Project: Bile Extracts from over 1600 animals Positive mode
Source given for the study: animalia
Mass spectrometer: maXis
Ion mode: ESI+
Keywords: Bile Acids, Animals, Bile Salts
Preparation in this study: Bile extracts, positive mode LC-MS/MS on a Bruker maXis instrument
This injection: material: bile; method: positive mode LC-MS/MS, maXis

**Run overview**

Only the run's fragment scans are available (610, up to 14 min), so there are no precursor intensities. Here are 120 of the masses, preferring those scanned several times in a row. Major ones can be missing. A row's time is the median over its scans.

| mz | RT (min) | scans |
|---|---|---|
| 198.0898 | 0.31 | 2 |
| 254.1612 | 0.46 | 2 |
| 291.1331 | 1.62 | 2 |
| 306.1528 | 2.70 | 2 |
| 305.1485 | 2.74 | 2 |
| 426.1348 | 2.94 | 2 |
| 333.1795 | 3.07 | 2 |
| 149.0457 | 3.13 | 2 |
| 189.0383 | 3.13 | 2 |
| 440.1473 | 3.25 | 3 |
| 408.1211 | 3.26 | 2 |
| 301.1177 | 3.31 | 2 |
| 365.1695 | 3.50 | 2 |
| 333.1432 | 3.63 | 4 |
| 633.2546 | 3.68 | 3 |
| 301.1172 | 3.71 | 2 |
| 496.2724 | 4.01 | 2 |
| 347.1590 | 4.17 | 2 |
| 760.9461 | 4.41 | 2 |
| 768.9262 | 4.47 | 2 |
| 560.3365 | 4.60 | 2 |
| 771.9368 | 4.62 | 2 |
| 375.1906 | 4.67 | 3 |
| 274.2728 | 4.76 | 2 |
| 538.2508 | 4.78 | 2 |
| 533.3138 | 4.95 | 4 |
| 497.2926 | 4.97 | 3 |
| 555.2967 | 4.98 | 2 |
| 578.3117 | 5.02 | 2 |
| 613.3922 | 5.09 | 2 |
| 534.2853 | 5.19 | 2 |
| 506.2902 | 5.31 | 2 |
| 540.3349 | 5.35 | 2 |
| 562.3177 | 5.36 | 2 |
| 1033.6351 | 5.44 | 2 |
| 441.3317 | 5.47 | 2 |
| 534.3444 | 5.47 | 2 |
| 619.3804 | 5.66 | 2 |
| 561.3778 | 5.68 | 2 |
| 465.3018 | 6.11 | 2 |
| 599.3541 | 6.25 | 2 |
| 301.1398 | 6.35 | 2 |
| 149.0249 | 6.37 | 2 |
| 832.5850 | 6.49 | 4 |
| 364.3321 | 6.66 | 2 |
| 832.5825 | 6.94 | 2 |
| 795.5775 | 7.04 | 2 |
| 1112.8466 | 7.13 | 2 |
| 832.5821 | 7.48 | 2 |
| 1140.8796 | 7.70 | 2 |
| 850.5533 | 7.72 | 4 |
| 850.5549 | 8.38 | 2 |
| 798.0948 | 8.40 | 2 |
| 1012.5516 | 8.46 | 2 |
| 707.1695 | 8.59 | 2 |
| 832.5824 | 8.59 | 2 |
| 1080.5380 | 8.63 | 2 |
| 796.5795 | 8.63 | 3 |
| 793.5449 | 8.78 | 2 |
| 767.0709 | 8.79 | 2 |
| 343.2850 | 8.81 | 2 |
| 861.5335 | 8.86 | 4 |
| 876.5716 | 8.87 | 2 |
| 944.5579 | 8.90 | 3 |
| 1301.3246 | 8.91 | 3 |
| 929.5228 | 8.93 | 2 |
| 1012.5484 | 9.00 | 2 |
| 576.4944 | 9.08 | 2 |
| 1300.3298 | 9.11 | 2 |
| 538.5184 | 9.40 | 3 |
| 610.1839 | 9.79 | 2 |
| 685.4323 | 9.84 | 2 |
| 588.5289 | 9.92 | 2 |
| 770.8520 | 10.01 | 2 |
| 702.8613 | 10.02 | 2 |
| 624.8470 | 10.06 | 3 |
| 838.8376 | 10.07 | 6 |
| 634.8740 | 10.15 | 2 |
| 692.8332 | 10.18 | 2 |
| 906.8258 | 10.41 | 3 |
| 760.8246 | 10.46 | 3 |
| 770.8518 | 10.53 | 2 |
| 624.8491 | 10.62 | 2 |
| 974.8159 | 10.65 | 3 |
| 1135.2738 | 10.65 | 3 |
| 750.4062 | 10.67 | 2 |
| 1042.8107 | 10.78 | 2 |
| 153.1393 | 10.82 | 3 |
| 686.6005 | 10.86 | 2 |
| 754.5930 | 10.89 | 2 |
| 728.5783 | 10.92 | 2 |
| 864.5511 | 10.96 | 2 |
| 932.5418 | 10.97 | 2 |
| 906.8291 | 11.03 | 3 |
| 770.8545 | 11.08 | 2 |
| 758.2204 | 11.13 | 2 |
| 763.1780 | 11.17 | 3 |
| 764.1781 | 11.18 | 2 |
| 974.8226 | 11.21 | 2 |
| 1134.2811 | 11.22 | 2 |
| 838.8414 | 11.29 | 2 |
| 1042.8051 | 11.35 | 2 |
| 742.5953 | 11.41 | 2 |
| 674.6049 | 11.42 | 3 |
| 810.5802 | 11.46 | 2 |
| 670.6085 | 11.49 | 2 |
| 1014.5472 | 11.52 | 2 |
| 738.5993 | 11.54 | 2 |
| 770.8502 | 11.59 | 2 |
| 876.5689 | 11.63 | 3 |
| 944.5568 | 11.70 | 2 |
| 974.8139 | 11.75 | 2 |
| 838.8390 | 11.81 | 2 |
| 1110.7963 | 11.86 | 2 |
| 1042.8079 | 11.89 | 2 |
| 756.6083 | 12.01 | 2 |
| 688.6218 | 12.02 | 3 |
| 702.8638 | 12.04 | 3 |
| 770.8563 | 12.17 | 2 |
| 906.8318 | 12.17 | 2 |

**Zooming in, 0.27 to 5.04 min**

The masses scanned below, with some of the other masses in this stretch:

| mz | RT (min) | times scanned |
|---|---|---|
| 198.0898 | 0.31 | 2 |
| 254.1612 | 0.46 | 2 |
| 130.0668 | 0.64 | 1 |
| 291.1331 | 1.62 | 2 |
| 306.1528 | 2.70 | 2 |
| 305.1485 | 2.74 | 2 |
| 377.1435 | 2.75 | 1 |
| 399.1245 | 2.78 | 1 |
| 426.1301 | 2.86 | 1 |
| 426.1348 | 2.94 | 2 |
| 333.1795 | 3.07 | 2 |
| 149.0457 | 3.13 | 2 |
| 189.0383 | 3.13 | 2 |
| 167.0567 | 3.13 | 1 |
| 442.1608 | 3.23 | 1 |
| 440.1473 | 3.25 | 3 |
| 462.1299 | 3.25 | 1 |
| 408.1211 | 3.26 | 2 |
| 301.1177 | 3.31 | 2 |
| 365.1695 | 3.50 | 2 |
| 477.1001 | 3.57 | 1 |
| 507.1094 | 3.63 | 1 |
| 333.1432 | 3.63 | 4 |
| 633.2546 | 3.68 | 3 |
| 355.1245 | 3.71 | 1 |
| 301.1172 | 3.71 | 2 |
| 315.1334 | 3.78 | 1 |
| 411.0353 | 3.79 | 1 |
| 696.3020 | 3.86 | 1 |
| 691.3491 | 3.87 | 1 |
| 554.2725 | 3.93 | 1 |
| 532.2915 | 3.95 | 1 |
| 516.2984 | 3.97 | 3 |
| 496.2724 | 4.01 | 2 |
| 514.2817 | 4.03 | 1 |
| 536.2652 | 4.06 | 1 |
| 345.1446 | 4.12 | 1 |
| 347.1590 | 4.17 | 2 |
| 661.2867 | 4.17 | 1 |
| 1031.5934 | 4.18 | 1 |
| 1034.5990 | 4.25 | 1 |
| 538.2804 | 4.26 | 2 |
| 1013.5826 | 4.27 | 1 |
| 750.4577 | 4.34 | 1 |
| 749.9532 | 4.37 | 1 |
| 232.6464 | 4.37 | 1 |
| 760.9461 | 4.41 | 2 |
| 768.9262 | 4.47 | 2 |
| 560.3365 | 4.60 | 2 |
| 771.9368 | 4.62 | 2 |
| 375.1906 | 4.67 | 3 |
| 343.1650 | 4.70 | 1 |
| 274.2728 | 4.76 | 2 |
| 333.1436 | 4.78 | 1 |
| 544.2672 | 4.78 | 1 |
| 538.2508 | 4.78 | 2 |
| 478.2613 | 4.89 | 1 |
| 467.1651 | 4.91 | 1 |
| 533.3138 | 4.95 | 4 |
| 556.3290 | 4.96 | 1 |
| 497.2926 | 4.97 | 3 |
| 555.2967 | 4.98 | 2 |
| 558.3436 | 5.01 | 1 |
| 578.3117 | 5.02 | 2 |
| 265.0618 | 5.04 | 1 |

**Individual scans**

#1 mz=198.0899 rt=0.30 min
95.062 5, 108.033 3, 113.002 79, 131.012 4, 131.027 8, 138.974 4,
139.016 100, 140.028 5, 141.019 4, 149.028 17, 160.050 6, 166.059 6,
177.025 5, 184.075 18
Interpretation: Mass differences fit C3H9N to 139.016. Formula candidates: C5H16N3O3S+ 0.17. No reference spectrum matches.

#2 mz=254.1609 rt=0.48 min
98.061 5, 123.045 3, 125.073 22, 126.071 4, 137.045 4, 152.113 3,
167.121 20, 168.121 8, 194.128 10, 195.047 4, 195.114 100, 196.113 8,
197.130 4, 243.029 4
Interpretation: Tentatively Verpacamide A, NC(N)=NCCCC1NC(=O)C2CCCN2C1=O or a related isomer (C11H19N5O2, [M+H]+). A better scan would help confirm this.
Peaks:
- 195.114 = C10H15N2O2+ loss of CH5N3
- 194.128 = C10H16N3O+ loss of CH4N2O

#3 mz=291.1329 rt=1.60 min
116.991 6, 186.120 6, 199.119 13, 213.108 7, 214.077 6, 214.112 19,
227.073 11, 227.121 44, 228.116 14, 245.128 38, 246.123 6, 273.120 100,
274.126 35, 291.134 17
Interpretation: Ion formula C15H19N2O4+; adduct and structure open. A better scan would help confirm this.

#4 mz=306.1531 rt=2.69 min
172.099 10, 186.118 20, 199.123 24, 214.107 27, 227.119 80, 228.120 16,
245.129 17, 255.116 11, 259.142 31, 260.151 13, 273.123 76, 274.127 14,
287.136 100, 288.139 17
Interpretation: Best ion formula, uncertain: C13H24NO7+. The call may need more than this one scan.

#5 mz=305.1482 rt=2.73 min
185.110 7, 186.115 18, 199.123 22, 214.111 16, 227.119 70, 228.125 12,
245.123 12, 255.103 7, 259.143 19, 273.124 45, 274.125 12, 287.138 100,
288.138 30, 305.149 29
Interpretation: Best ion formula, uncertain: C16H21N2O4+.
Peaks:
- 305.149 = precursor
- 287.138 = C16H19N2O3+ loss of H2O
- 273.124 = C15H17N2O3+ loss of CH4O
- 259.143 = C15H19N2O2+ loss of CH2O2
- 227.119 = C14H15N2O+ loss of C2H6O3
- 214.111 = C13H14N2O+•
- 199.123 = C13H15N2+
- 186.115 = C12H14N2+•

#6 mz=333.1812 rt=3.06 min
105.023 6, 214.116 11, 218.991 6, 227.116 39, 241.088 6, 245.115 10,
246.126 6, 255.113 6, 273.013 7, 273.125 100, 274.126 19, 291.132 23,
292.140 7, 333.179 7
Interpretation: Likely formula C18H24N2O4 ([M+H]+, ion C18H25N2O4+).
Peaks:
- 333.179 = precursor
- 291.132 = C15H19N2O4+ loss of C3H6
- 273.125 = C15H17N2O3+ loss of C3H8O
- 255.113 = C15H15N2O2+
- 227.116 = C14H15N2O+

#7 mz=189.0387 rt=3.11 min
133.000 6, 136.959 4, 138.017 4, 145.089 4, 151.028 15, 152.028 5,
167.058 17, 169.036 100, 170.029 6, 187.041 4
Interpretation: Best ion formula, uncertain: C6H6N4NaO2+. This ion alone may not settle the call. Much of the strong signal is not assigned to this ion.

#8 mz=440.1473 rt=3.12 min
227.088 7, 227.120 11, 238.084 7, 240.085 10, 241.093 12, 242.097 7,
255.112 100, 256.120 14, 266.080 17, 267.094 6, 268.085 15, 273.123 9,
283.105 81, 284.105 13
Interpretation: Formula candidates: C19H26N3O7S+ 0.27. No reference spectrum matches.

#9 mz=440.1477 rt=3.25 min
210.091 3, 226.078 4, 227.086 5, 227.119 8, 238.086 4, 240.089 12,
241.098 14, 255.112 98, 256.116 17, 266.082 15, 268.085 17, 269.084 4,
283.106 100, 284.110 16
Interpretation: Formula candidates: C19H26N3O7S+ 0.28. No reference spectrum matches.

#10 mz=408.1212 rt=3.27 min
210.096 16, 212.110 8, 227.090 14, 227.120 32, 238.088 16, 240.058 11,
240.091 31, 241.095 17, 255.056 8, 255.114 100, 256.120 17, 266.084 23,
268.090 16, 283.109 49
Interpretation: Likely formula C18H21N3O6S ([M+H]+, ion C18H22N3O6S+).
Peaks:
- 268.090 = C15H14N3S+
- 266.084 = C13H16NO3S+
- 255.114 = C15H15N2O2+
- 241.095 = C11H15NO5+•
- 240.058 = C13H10N3S+
- 238.088 = C12H16NO2S+
- 227.090 = C11H15O5+
- 212.110 = C11H18NOS+
- 210.096 = C7H16NO6+

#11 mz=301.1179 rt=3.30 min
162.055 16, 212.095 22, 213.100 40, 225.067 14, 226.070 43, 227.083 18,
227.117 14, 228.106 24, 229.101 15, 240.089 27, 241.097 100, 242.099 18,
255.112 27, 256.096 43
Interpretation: Likely formula C16H16N2O4 ([M+H]+, ion C16H17N2O4+).
Peaks:
- 256.096 = C15H14NO3+ loss of CH3NO
- 255.112 = C15H15N2O2+ loss of CH2O2
- 241.097 = C14H13N2O2+ loss of C2H4O2
- 240.089 = C14H12N2O2+•
- 227.117 = C14H15N2O+ loss of C2H2O3
- 225.067 = C13H9N2O2+ loss of C3H8O2
- 212.095 = C13H12N2O+•
- 162.055 = C9H8NO2+
Structure candidates for C16H16N2O4 [M+H]+, most likely first:
- C=CC1=C(C)C(=CC2=NC(=O)C(CCC(=O)O)=C2C)NC1=O: 14%
- CCc1cc(=O)n(C)c2c1C(=O)C1=C(NC(O)C=C1C)C2=O: 4%
- other: 82%

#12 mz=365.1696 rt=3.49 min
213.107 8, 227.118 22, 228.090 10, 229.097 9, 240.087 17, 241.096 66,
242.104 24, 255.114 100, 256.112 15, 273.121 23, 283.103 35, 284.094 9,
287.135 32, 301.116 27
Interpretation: Likely formula C18H24N2O6 ([M+H]+, ion C18H25N2O6+).
Peaks:
- 301.116 = C16H17N2O4+
- 287.135 = C13H21NO6+•
- 283.103 = C13H17NO6+•
- 255.114 = C15H15N2O2+
- 242.104 = C14H14N2O2+•
- 241.096 = C11H15NO5+•
- 240.087 = C11H14NO5+
- 229.097 = C13H13N2O2+
- 227.118 = C14H15N2O+
- 213.107 = C6H17N2O6+

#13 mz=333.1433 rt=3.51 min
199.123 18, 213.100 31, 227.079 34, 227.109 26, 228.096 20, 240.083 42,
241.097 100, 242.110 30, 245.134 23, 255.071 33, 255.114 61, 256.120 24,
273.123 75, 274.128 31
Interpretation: Best ion formula, uncertain: C17H21N2O5+.
Peaks:
- 273.123 = C15H17N2O3+ loss of C2H4O2
- 256.120 = C15H16N2O2+•
- 255.114 = C15H15N2O2+ loss of C2H6O3
- 241.097 = C14H13N2O2+ loss of C3H8O3
- 227.079 = C10H13NO5+•
- 213.100 = C13H13N2O+
- 199.123 = C13H15N2+
Structure candidates for C17H20N2O5 [M+H]+, most likely first:
- COC(=O)C1=C(C(C)=O)N2N=CC3=C(CCCC3)C2C1C(=O)OC: 7%
- COC12C(COC(C)=O)C3=C(C(=O)C(C)=C(C)C3=O)N1CC1NC12: 5%
- COC(=O)C=C(Nc1ccc2c(c1)C(C)(C)CC(=O)N2)C(=O)OC: 4%
- COC(=O)C=C(Nc1cccc2c1NC(=O)CC2(C)C)C(=O)OC: 3%
- other: 81%

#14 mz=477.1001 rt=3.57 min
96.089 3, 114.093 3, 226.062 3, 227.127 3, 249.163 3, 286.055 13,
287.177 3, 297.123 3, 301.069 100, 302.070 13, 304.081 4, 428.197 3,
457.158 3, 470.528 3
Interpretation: Tentatively Chrysoeriol glucuronide, COc1cc(-c2cc(=O)c3c(O)cc(OC4OC(C(=O)O)C(O)C(O)C4O)cc3o2)ccc1O or a related isomer (C22H20O12, [M+H]+). Class: Flavonoids. A better scan would help confirm this.
Peaks:
- 301.069 = C16H13O6+
Structure candidates for C22H20O12 [M+H]+, most likely first:
- Chrysoeriol glucuronide, COc1cc(-c2cc(=O)c3c(O)cc(OC4OC(C(=O)O)C(O)C(O)C4O)cc3o2)ccc1O: 21%
- Diosmetin 7-glucuronide, COc1ccc(-c2cc(=O)c3c(O)cc(OC4OC(C(=O)O)C(O)C(O)C4O)cc3o2)cc1O: 14%
- other: 65%

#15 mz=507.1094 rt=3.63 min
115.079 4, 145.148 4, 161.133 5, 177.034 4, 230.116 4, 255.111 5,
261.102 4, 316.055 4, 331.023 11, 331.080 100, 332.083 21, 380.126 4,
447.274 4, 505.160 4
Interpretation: Best ion formula, uncertain: C23H23O13+.
Peaks:
- 331.080 = C17H15O7+
- 161.133 = C12H17+

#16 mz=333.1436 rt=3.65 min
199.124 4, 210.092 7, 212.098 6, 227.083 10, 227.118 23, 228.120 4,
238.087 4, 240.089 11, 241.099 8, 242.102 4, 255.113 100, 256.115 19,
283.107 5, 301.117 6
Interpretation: Likely formula C17H20N2O5 ([M+H]+, ion C17H21N2O5+).
Peaks:
- 301.117 = C16H17N2O4+ loss of CH4O
- 283.107 = C16H15N2O3+
- 255.113 = C15H15N2O2+ loss of C2H6O3
- 241.099 = C14H13N2O2+ loss of C3H8O3
- 240.089 = C14H12N2O2+•
- 238.087 = C15H12NO2+
- 227.118 = C14H15N2O+
- 210.092 = C14H12NO+
- 199.124 = C13H15N2+

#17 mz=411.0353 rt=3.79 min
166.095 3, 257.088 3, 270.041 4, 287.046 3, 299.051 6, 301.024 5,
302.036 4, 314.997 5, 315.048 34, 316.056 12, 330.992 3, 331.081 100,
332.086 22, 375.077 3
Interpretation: Likely formula C17H14O10S ([M+H]+, ion C17H15O10S+). Class: Flavonoids.
Peaks:
- 331.081 = C17H15O7+ loss of SO3
- 316.056 = C16H12O7+•
- 315.048 = C16H11O7+ loss of CH4O3S

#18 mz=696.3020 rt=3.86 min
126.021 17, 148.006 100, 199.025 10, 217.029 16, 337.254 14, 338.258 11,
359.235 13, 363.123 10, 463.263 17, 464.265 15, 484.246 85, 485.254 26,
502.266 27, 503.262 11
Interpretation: Best ion formula, uncertain: C32H51NNaO12S+.
Peaks:
- 199.025 = C5H11O6S+
- 148.006 = C4H6NO3S+
- 126.021 = C2H8NO3S+

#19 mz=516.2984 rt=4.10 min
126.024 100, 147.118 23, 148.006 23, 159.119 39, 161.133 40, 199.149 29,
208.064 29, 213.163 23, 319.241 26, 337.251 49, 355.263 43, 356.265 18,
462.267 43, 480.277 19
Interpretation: Ion formula C26H46NO7S+; adduct and structure open. Class: Steroids and steroid derivatives.
Peaks:
- 480.277 = C26H42NO5S+ loss of 2 H2O
- 462.267 = C26H40NO4S+ loss of 3 H2O
- 355.263 = C24H35O2+
- 337.251 = C24H33O+
- 319.241 = C24H31+
- 213.163 = C16H21+
- 208.064 = C7H14NO4S+
- 161.133 = C12H17+
- 159.119 = C9H19S+
- 148.006 = C4H6NO3S+

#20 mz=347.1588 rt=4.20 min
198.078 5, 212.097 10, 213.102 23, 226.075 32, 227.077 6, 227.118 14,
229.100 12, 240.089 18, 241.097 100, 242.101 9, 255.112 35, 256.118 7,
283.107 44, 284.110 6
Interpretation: Likely formula C18H22N2O5 ([M+H]+, ion C18H23N2O5+).
Peaks:
- 283.107 = C16H15N2O3+
- 255.112 = C15H15N2O2+ loss of C3H8O3
- 241.097 = C14H13N2O2+
- 240.089 = C14H12N2O2+•
- 227.118 = C14H15N2O+
- 226.075 = C13H10N2O2+•
- 213.102 = C13H13N2O+

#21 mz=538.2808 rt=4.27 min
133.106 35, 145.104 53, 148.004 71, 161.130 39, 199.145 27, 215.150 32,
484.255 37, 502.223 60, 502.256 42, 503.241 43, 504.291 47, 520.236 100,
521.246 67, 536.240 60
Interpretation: Ion formula C26H45NNaO7S+; adduct and structure open. A better scan would help confirm this.

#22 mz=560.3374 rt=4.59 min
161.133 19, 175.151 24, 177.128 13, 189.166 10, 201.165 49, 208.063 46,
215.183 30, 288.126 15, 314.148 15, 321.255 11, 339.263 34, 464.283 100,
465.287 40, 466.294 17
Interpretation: By mass alone: 161.133 C12H17+. No confident formula. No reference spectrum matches.

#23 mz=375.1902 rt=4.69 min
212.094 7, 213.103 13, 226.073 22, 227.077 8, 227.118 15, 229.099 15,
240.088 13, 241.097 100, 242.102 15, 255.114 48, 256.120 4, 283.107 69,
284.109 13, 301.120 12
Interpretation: Likely formula C20H26N2O5 ([M+H]+, ion C20H27N2O5+).
Peaks:
- 301.120 = C16H17N2O4+ loss of C4H10O
- 255.114 = C15H15N2O2+
- 241.097 = C14H13N2O2+
- 240.088 = C11H14NO5+
- 229.099 = C18H13+
- 227.118 = C14H15N2O+
- 226.073 = C13H10N2O2+•
- 213.103 = C13H13N2O+

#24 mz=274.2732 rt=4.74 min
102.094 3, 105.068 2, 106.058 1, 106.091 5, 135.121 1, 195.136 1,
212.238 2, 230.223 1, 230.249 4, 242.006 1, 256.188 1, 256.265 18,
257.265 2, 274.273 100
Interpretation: Ion formula C16H36NO2+; adduct and structure open. A better scan would help confirm this.

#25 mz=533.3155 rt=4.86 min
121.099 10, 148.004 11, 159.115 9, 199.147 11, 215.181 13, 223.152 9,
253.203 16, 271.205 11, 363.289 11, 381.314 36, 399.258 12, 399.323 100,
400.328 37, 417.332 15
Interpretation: Likely formula C27H48O8S ([M+H]+, ion C27H49O8S+). Much of the strong signal is not assigned to this ion.

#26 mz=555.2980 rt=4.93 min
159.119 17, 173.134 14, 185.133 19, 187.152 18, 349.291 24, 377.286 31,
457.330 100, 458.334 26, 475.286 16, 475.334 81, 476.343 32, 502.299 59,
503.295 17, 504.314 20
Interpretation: Appears at about the same time as scan 25, and the two masses fit one molecule, C27H48O8S, as [M+H]+ there and [M+Na]+ here. So this ion is probably C27H48NaO8S+.
Peaks:
- 475.286 = C26H44NaO4S+ loss of CH4O4
- 457.330 = C27H46NaO4+ loss of H2O4S
- 187.152 = C11H23S+
- 185.133 = C14H17+
- 159.119 = C9H19S+

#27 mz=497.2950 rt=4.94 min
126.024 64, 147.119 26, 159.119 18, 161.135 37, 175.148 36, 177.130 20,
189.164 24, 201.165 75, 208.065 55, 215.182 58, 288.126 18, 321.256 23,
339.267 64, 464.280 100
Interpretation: Best ion formula, uncertain: C27H45O6S+. A better scan would help confirm this.
Peaks:
- 339.267 = C24H35O+
- 321.256 = C24H33+
- 215.182 = C13H27S+
- 189.164 = C14H21+
- 177.130 = C9H21OS+
- 175.148 = C13H19+
- 161.135 = C9H21S+
- 147.119 = C8H19S+

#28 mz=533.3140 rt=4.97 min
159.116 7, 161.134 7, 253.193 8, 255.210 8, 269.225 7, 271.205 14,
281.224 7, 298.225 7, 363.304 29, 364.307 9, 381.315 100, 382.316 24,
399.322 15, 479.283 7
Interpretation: Ion formula C27H49O8S+; adduct and structure open. Much of the strong signal is not assigned to this ion.

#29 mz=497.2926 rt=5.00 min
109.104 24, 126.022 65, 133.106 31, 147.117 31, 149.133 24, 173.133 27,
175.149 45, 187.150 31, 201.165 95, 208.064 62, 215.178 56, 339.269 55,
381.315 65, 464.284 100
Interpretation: Ion formula C27H45O6S+; adduct and structure open.

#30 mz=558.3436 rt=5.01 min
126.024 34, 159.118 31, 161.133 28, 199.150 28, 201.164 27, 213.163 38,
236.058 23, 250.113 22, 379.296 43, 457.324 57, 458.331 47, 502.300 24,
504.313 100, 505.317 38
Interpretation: Likely formula C29H51NO7S ([M+H]+, ion C29H52NO7S+). Class: Steroids and steroid derivatives.
Peaks:
- 504.313 = C29H46NO4S+ loss of 3 H2O
- 458.331 = C25H48NO4S+
- 379.296 = C27H39O+
- 236.058 = C8H14NO5S+
- 213.163 = C16H21+
- 201.164 = C15H21+
- 199.150 = C12H23S+
- 161.133 = C12H17+
- 159.118 = C12H15+
Structure candidates for C29H51NO7S [M+H]+, most likely first:
- CC(CCCC(C)C1CCC2C3C(O)CC4CC(O)CCC4(C)C3CC(O)C12C)C(=O)NCCS(=O)(=O)O: 6%
- CC(CCCC(C)C1CCC2C3C(O)CC4CC(O)CC(O)C4(C)C3CCC12C)C(=O)NCCS(=O)(=O)O: 4%
- CC(CCC(O)C(C)C(=O)NCCS(=O)(=O)O)C1CCC2C3C(O)CC4CC(O)CCC4(C)C3CCC12C (in silico): 4%
- other: 86%

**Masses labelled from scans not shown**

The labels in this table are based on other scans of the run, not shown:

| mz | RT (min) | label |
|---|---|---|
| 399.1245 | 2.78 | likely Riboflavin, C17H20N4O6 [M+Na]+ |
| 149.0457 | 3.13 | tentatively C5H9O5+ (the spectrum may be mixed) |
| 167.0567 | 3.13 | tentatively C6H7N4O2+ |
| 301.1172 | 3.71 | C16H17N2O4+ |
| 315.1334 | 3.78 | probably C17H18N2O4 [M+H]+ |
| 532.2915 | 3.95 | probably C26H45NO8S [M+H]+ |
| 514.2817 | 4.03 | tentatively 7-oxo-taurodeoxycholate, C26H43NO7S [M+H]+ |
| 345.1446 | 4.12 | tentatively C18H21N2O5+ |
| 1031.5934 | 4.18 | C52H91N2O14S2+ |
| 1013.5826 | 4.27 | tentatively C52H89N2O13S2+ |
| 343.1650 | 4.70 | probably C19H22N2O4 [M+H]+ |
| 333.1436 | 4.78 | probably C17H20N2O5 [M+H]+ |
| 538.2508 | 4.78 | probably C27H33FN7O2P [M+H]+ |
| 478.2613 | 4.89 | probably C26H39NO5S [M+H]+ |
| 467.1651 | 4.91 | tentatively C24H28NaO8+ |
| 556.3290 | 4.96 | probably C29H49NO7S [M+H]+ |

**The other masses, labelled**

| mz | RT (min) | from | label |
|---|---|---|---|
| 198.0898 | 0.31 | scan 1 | unlabelled |
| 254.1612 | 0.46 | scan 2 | tentatively Verpacamide A or an isomer, C11H19N5O2 [M+H]+ |
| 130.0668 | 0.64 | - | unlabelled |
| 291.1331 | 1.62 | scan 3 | probably C15H19N2O4+ |
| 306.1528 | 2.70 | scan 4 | tentatively C13H24NO7+ |
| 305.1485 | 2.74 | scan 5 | tentatively C16H21N2O4+ |
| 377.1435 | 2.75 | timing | probably [M+H]+ of the molecule that gives 399.1245 (likely Riboflavin) |
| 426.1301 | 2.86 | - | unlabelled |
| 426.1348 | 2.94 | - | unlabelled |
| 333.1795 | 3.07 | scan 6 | probably C18H24N2O4 [M+H]+ |
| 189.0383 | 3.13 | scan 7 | tentatively C6H6N4NaO2+ (the spectrum may be mixed) |
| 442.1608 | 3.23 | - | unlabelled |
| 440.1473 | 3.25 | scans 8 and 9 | unlabelled |
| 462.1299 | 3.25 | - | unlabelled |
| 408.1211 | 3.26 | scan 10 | probably C18H21N3O6S [M+H]+ |
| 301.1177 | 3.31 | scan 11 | probably C16H16N2O4 [M+H]+ |
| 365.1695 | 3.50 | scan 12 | probably C18H24N2O6 [M+H]+ |
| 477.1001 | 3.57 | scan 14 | tentatively Chrysoeriol glucuronide or an isomer, C22H20O12 [M+H]+ |
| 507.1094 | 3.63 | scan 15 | tentatively C23H23O13+ |
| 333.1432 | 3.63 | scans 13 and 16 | probably C17H20N2O5 [M+H]+ |
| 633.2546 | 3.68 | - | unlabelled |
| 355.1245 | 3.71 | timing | probably [M+Na]+ of the molecule that gives 333.1432 (C17H20N2O5) |
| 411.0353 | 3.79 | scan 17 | probably C17H14O10S [M+H]+ |
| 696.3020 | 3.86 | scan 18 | tentatively C32H51NNaO12S+ |
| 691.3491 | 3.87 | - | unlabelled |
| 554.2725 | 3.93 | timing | probably [M+Na]+ of the molecule that gives 532.2915 (C26H45NO8S) |
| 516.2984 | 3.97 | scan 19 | C26H46NO7S+ |
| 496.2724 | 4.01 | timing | probably [M+H-H2O]+ of the molecule that gives 514.2817 (tentatively 7-oxo-taurodeoxycholate) |
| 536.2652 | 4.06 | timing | probably [M+Na]+ of the molecule that gives 514.2817 (tentatively 7-oxo-taurodeoxycholate) |
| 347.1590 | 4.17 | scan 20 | probably C18H22N2O5 [M+H]+ |
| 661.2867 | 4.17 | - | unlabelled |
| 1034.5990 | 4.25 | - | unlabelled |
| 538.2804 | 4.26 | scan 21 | probably C26H45NNaO7S+ |
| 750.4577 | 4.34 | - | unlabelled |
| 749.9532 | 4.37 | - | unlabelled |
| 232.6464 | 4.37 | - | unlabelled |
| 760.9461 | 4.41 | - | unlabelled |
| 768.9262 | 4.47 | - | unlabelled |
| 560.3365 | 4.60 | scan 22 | unlabelled |
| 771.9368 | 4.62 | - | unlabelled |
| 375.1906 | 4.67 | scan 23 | probably C20H26N2O5 [M+H]+ |
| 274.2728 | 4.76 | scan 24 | probably C16H36NO2+ |
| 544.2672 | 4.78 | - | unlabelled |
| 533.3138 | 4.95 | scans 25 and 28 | probably C27H48O8S [M+H]+ (the spectrum may be mixed) |
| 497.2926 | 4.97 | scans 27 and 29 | tentatively C27H45O6S+ |
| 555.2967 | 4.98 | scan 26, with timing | probably [M+Na]+ of the molecule that gives 533.3138 (C27H48O8S) |
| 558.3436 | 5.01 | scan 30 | probably C29H51NO7S [M+H]+ |
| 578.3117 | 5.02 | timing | probably [M+Na]+ of the molecule that gives 556.3290 (C29H49NO7S) |
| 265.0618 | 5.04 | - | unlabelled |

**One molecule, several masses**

- At 2.78 min, 2 masses probably come from one molecule, likely Riboflavin (C17H20N4O6): 399.1245 [M+Na]+ and 377.1435 [M+H]+.
- At 3.63 min, 2 masses probably come from one molecule, C17H20N2O5: 333.1432 [M+H]+ and 355.1245 [M+Na]+.
- At 3.95 min, 2 masses probably come from one molecule, C26H45NO8S: 532.2915 [M+H]+ and 554.2725 [M+Na]+.
- At 4.03 min, 3 masses probably come from one molecule, tentatively 7-oxo-taurodeoxycholate (C26H43NO7S): 514.2817 [M+H]+, 536.2652 [M+Na]+ and 496.2724 [M+H-H2O]+.
- At 4.95 min, 2 masses probably come from one molecule, C27H48O8S: 533.3138 [M+H]+ and 555.2967 [M+Na]+.
- At 4.96 min, 2 masses probably come from one molecule, C29H49NO7S: 556.3290 [M+H]+ and 578.3117 [M+Na]+.